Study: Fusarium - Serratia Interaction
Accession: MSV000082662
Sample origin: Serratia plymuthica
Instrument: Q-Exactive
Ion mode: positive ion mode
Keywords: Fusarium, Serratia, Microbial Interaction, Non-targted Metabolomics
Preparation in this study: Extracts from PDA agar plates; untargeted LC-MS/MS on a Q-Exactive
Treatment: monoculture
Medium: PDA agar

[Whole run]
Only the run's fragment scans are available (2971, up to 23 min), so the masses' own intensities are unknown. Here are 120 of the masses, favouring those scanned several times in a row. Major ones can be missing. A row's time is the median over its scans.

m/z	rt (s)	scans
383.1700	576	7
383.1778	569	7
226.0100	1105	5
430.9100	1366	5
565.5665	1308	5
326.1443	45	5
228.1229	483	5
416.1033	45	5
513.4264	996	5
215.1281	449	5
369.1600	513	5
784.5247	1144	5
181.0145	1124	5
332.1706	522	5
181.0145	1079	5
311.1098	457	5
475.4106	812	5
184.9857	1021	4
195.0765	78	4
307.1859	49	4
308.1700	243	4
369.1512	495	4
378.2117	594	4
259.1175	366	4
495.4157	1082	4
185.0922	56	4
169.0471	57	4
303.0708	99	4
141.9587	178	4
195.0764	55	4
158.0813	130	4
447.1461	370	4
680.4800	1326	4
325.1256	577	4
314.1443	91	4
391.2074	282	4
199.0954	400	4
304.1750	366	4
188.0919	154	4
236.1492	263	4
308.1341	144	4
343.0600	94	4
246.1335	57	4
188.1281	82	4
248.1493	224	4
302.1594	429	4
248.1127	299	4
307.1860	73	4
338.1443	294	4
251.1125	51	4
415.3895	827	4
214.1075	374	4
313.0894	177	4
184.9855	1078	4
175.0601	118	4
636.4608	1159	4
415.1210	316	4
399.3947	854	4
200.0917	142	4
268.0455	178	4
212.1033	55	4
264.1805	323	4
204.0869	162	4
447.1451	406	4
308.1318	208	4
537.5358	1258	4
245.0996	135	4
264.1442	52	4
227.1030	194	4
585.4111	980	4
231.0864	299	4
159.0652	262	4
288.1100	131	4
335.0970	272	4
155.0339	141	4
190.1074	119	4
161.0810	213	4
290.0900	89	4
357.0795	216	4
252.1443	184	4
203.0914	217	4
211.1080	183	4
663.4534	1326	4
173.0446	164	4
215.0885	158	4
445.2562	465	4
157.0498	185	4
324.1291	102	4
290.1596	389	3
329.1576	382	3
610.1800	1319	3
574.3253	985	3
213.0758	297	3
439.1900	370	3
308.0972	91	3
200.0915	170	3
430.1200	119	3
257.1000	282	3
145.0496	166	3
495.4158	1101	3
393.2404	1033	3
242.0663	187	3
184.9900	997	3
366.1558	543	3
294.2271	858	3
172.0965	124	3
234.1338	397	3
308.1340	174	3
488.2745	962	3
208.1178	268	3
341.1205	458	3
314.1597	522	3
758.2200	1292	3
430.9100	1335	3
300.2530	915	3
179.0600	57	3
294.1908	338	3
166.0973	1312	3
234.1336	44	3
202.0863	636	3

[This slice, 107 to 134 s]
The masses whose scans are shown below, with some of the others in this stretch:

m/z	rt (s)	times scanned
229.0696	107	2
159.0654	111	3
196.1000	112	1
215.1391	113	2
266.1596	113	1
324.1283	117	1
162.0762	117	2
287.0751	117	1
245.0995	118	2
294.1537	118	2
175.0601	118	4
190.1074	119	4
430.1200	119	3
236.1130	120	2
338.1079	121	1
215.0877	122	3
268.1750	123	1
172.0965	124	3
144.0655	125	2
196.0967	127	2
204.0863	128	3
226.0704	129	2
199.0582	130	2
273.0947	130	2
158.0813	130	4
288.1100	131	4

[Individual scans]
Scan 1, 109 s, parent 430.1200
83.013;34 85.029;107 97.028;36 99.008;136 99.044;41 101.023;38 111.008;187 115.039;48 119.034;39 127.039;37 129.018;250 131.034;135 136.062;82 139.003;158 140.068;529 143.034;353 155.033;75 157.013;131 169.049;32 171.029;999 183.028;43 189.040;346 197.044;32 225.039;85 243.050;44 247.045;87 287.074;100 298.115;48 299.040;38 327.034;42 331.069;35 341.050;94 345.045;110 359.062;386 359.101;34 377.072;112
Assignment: C14H24NO14+; most likely C14H20O14 as [M+NH4]+. No structure assigned.
Fragment ions:
  85.029 = C4H5O2+
  99.008 = C4H3O3+
  99.044 = C5H7O2+
  111.008 = C5H3O3+
  115.039 = C5H7O3+
  129.018 = C5H5O4+
  131.034 = C5H7O4+
  143.034 = C6H7O4+
  155.033 = C7H7O4+
  157.013 = C6H5O5+
  171.029 = C7H7O5+
  183.028 = C8H7O5+
  189.040 = C7H9O6+
  225.039 = C10H9O6+
  247.045 = C9H11O8+ loss of C5H13NO6
  298.115 = C10H20NO9+ loss of C4H4O5
  327.034 = C13H11O10+
  341.050 = C14H13O10+
  345.045 = C13H13O11+
  359.062 = C14H15O11+
  377.072 = C14H17O12+ loss of 2 H2O + NH3

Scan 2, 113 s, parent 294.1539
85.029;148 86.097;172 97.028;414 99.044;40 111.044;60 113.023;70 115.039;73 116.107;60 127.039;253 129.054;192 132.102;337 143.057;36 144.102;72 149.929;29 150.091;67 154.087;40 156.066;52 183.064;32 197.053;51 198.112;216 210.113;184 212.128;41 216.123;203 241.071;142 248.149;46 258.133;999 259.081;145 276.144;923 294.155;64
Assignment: C12H24NO7+; most likely C12H23NO7 as [M+H]+. No structure assigned.
Structure candidates for C12H23NO7 [M+H]+, most likely first:
  CC(C)CC(N)C(=O)OCC(=O)C(O)C(O)C(O)CO: 0.07
  CC(C)CC(NCC(=O)C(O)C(O)C(O)CO)C(=O)O: 0.06
  CC(C)CC(N)C(=O)OC(C=O)C(O)C(O)C(O)CO: 0.04
  CC(C)CC(N)C(=O)OC(C(O)C=O)C(O)C(O)CO: 0.04
  CC(C)CC(NC(C=O)C(O)C(O)C(O)CO)C(=O)O: 0.04
  something else: 0.75
Fragment ions:
  85.029 = C4H5O2+
  86.097 = C5H12N+
  97.028 = C5H5O2+
  111.044 = C6H7O2+
  113.023 = C5H5O3+
  115.039 = C5H7O3+ loss of C7H17NO4
  116.107 = C6H14NO+ loss of C6H10O6
  127.039 = C6H7O3+
  129.054 = C6H9O3+ loss of C6H15NO4
  132.102 = C6H14NO2+ loss of C6H10O5
  144.102 = C7H14NO2+ loss of C5H10O5
  150.091 = C9H12NO+
  154.087 = C8H12NO2+
  156.066 = C7H10NO3+
  198.112 = C10H16NO3+
  210.113 = C11H16NO3+
  212.128 = C11H18NO3+
  216.123 = C10H18NO4+ loss of C2H6O3
  248.149 = C11H22NO5+ loss of CH2O2
  258.133 = C12H20NO5+ loss of 2 H2O
  276.144 = C12H22NO6+ loss of H2O
  294.155 = C12H24NO7+ precursor

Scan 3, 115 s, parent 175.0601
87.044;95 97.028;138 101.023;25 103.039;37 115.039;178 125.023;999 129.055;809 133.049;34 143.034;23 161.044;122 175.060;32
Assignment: Ion formula C7H11O5+; adduct and structure open.
Fragment ions:
  87.044 = C4H7O2+ loss of C3H4O3
  97.028 = C5H5O2+ loss of C2H6O3
  115.039 = C5H7O3+ loss of C2H4O2
  125.023 = C6H5O3+
  129.055 = C6H9O3+ loss of CH2O2
  161.044 = C6H9O5+ loss of CH2
  175.060 = C7H11O5+ precursor

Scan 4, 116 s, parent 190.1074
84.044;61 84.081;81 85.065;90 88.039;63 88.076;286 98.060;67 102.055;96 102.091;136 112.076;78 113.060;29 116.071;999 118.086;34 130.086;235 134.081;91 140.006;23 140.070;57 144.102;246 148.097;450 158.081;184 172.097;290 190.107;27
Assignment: Ion formula C8H16NO4+; adduct and structure open. Class: Carboxylic acids and derivatives.
Fragment ions:
  84.044 = C4H6NO+ loss of C4H10O3
  84.081 = C5H10N+ loss of C3H6O4
  85.065 = C5H9O+ loss of C3H7NO3
  88.039 = C3H6NO2+ loss of C5H10O2
  88.076 = C4H10NO+ loss of C4H6O3
  98.060 = C5H8NO+ loss of C3H8O3
  102.055 = C4H8NO2+ loss of C4H8O2
  102.091 = C5H12NO+ loss of C3H4O3
  112.076 = C6H10NO+ loss of C2H6O3
  116.071 = C5H10NO2+ loss of C3H6O2
  130.086 = C6H12NO2+ loss of C2H4O2
  134.081 = C5H12NO3+ loss of C3H4O
  140.070 = C7H10NO2+
  144.102 = C7H14NO2+ loss of CH2O2
  148.097 = C6H14NO3+ loss of C2H2O
  158.081 = C7H12NO3+ loss of CH4O
  172.097 = C8H14NO3+ loss of H2O
  190.107 = C8H16NO4+ precursor

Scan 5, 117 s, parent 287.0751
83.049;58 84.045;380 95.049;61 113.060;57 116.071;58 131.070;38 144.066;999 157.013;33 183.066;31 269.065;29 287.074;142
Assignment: Small ions: 144.066 C6H10NO3+, 116.071 C5H10NO2+, 113.060 C6H9O2+, 95.049 C6H7O+, 84.045 C4H6NO+, 83.049 C5H7O+. Tentative formulas, best first: C11H12N4NaO4+, score 0.20.

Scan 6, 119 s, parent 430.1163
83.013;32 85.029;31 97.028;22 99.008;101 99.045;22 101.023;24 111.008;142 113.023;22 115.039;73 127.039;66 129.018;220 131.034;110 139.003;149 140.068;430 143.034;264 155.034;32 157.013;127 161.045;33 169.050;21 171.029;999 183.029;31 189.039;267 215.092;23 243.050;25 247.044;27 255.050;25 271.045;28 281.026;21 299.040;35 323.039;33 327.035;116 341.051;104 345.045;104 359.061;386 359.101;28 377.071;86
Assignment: C14H24NO14+; most likely C14H20O14 as [M+NH4]+. No structure assigned.
Fragment ions:
  99.008 = C4H3O3+
  111.008 = C5H3O3+
  115.039 = C5H7O3+
  127.039 = C6H7O3+
  129.018 = C5H5O4+
  131.034 = C5H7O4+
  143.034 = C6H7O4+
  157.013 = C6H5O5+
  171.029 = C7H7O5+
  189.039 = C7H9O6+
  327.035 = C13H11O10+
  341.051 = C14H13O10+
  345.045 = C13H13O11+
  359.061 = C14H15O11+
  377.071 = C14H17O12+ loss of 2 H2O + NH3

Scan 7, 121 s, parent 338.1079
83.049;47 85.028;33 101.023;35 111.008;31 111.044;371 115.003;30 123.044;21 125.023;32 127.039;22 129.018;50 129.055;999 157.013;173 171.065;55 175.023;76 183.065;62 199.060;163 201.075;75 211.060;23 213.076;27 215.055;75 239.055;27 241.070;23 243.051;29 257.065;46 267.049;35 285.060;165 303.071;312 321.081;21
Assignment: Ion formula C12H20NO10+; adduct and structure open.
Fragment ions:
  83.049 = C5H7O+
  111.044 = C6H7O2+
  129.018 = C5H5O4+
  129.055 = C6H9O3+
  157.013 = C6H5O5+ loss of C6H15NO5
  171.065 = C8H11O4+ loss of C4H9NO6
  175.023 = C6H7O6+ loss of C6H13NO4
  183.065 = C9H11O4+ loss of C3H9NO6
  199.060 = C9H11O5+ loss of C3H9NO5
  201.075 = C9H13O5+ loss of C3H7NO5
  215.055 = C9H11O6+ loss of C3H9NO4
  257.065 = C11H13O7+
  285.060 = C12H13O8+ loss of 2 H2O + NH3
  303.071 = C12H15O9+ loss of H2O + NH3

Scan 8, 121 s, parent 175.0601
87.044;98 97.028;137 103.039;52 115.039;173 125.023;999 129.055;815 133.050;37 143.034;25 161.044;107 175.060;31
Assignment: Ion formula C7H11O5+; adduct and structure open.
Fragment ions:
  87.044 = C4H7O2+ loss of C3H4O3
  97.028 = C5H5O2+ loss of C2H6O3
  103.039 = C4H7O3+ loss of C3H4O2
  115.039 = C5H7O3+ loss of C2H4O2
  125.023 = C6H5O3+
  129.055 = C6H9O3+ loss of CH2O2
  161.044 = C6H9O5+ loss of CH2
  175.060 = C7H11O5+ precursor

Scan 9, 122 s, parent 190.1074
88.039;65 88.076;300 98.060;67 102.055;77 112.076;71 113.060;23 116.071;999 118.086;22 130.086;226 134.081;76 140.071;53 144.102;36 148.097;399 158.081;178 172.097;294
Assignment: Ion formula C8H16NO4+; adduct and structure open. Class: Carboxylic acids and derivatives.
Fragment ions:
  88.039 = C3H6NO2+ loss of C5H10O2
  88.076 = C4H10NO+ loss of C4H6O3
  98.060 = C5H8NO+ loss of C3H8O3
  102.055 = C4H8NO2+ loss of C4H8O2
  112.076 = C6H10NO+ loss of C2H6O3
  116.071 = C5H10NO2+ loss of C3H6O2
  130.086 = C6H12NO2+ loss of C2H4O2
  134.081 = C5H12NO3+ loss of C3H4O
  140.071 = C7H10NO2+
  148.097 = C6H14NO3+ loss of C2H2O
  158.081 = C7H12NO3+ loss of CH4O
  172.097 = C8H14NO3+ loss of H2O

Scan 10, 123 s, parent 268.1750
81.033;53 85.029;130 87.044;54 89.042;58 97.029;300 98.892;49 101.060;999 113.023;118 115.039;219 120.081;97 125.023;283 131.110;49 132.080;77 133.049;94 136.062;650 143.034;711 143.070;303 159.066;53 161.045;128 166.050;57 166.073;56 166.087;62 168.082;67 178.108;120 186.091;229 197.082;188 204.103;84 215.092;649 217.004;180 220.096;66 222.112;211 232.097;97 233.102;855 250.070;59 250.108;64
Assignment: Small ions: 136.062 C5H6N5+, 120.081 C8H10N+.

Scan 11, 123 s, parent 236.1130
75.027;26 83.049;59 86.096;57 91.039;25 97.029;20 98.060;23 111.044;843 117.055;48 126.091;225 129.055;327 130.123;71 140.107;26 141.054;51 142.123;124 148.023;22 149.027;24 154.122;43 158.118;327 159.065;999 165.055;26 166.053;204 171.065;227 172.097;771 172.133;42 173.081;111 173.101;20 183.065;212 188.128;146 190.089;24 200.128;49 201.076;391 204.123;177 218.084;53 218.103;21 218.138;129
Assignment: Ion formula C9H18NO6+; adduct and structure open.
Fragment ions:
  83.049 = C5H7O+ loss of C4H11NO5
  111.044 = C6H7O2+
  117.055 = C5H9O3+ loss of C4H9NO3
  129.055 = C6H9O3+ loss of C3H9NO3
  141.054 = C7H9O3+
  158.118 = C8H16NO2+ loss of CH2O4
  159.065 = C7H11O4+ loss of C2H7NO2
  171.065 = C8H11O4+
  172.097 = C8H14NO3+ loss of CH2O2 + H2O
  173.081 = C8H13O4+ loss of CH5NO2
  183.065 = C9H11O4+ loss of 2 H2O + NH3
  201.076 = C9H13O5+ loss of H2O + NH3

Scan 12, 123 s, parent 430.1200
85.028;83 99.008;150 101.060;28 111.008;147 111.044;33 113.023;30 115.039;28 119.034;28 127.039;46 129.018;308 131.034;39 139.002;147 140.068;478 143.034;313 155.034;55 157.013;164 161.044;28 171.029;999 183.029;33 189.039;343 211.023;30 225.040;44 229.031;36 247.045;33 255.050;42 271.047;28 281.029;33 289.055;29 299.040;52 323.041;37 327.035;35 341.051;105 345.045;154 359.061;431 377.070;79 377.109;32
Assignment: C14H24NO14+; most likely C14H20O14 as [M+NH4]+. No structure assigned.
Fragment ions:
  85.028 = C4H5O2+
  99.008 = C4H3O3+
  111.008 = C5H3O3+
  127.039 = C6H7O3+
  129.018 = C5H5O4+
  143.034 = C6H7O4+
  155.034 = C7H7O4+
  157.013 = C6H5O5+
  171.029 = C7H7O5+
  189.039 = C7H9O6+
  225.040 = C10H9O6+
  255.050 = C11H11O7+
  299.040 = C12H11O9+
  341.051 = C14H13O10+
  345.045 = C13H13O11+
  359.061 = C14H15O11+
  377.070 = C14H17O12+ loss of 2 H2O + NH3

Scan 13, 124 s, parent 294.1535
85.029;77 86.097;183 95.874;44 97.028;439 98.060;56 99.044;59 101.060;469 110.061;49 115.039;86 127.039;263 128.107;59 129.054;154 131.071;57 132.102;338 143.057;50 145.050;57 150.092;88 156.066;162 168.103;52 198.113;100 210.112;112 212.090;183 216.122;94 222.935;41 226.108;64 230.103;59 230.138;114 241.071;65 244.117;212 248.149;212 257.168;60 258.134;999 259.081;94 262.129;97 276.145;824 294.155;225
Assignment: C12H24NO7+; most likely C12H23NO7 as [M+H]+. No structure assigned.
Fragment ions:
  85.029 = C4H5O2+
  86.097 = C5H12N+
  97.028 = C5H5O2+
  98.060 = C5H8NO+ loss of C7H16O6
  99.044 = C5H7O2+ loss of C7H17NO5
  101.060 = C5H9O2+ loss of C7H15NO5
  110.061 = C6H8NO+
  115.039 = C5H7O3+ loss of C7H17NO4
  127.039 = C6H7O3+
  128.107 = C7H14NO+ loss of C5H10O6
  129.054 = C6H9O3+ loss of C6H15NO4
  131.071 = C6H11O3+ loss of C6H13NO4
  132.102 = C6H14NO2+ loss of C6H10O5
  145.050 = C6H9O4+ loss of C6H15NO3
  150.092 = C9H12NO+
  156.066 = C7H10NO3+
  168.103 = C9H14NO2+
  198.113 = C10H16NO3+
  210.112 = C11H16NO3+
  216.122 = C10H18NO4+ loss of C2H6O3
  226.108 = C11H16NO4+
  230.103 = C10H16NO5+
  230.138 = C11H20NO4+ loss of CH2O2 + H2O
  244.117 = C11H18NO5+
  248.149 = C11H22NO5+ loss of CH2O2
  258.134 = C12H20NO5+ loss of 2 H2O
  262.129 = C11H20NO6+ loss of CH4O
  276.145 = C12H22NO6+ loss of H2O
  294.155 = C12H24NO7+ precursor

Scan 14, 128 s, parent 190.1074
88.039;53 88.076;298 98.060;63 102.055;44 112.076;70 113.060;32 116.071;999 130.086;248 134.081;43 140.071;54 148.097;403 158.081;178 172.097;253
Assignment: Ion formula C8H16NO4+; adduct and structure open. Class: Carboxylic acids and derivatives.
Fragment ions:
  88.039 = C3H6NO2+ loss of C5H10O2
  88.076 = C4H10NO+ loss of C4H6O3
  98.060 = C5H8NO+ loss of C3H8O3
  102.055 = C4H8NO2+ loss of C4H8O2
  112.076 = C6H10NO+ loss of C2H6O3
  116.071 = C5H10NO2+ loss of C3H6O2
  130.086 = C6H12NO2+ loss of C2H4O2
  134.081 = C5H12NO3+ loss of C3H4O
  140.071 = C7H10NO2+
  148.097 = C6H14NO3+ loss of C2H2O
  158.081 = C7H12NO3+ loss of CH4O
  172.097 = C8H14NO3+ loss of H2O

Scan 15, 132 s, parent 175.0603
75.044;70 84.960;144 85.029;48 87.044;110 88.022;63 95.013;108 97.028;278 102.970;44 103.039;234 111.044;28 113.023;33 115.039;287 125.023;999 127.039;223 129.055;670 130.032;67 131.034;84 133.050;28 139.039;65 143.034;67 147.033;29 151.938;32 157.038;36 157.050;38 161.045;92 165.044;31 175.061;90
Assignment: Ion formula C7H11O5+; adduct and structure open.
Fragment ions:
  75.044 = C3H7O2+ loss of C4H4O3
  85.029 = C4H5O2+ loss of C3H6O3
  87.044 = C4H7O2+ loss of C3H4O3
  95.013 = C5H3O2+
  97.028 = C5H5O2+ loss of C2H6O3
  103.039 = C4H7O3+ loss of C3H4O2
  115.039 = C5H7O3+ loss of C2H4O2
  125.023 = C6H5O3+
  127.039 = C6H7O3+ loss of CH4O2
  129.055 = C6H9O3+ loss of CH2O2
  131.034 = C5H7O4+ loss of C2H4O
  139.039 = C7H7O3+ loss of 2 H2O
  143.034 = C6H7O4+ loss of CH4O
  161.045 = C6H9O5+ loss of CH2
  175.061 = C7H11O5+ precursor

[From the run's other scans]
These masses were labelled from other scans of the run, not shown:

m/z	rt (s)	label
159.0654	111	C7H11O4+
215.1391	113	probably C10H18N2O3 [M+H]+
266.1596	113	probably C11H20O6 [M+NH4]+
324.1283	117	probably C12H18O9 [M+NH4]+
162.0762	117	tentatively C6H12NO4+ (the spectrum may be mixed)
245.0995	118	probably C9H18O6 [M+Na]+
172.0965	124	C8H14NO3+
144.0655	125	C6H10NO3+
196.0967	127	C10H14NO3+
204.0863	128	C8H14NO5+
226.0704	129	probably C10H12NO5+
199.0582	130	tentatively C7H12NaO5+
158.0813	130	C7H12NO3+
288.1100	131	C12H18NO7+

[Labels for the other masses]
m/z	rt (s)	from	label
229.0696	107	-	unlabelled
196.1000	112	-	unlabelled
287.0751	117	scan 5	unlabelled
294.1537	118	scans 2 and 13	probably C12H23NO7 [M+H]+
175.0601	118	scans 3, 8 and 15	C7H11O5+
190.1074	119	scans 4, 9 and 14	C8H16NO4+
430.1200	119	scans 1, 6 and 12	probably C14H20O14 [M+NH4]+
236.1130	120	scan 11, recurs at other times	C9H18NO6+ (perhaps background, or a peak's tail)
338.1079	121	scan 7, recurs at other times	C12H20NO10+ (perhaps background, or a peak's tail)
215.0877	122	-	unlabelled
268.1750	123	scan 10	unlabelled
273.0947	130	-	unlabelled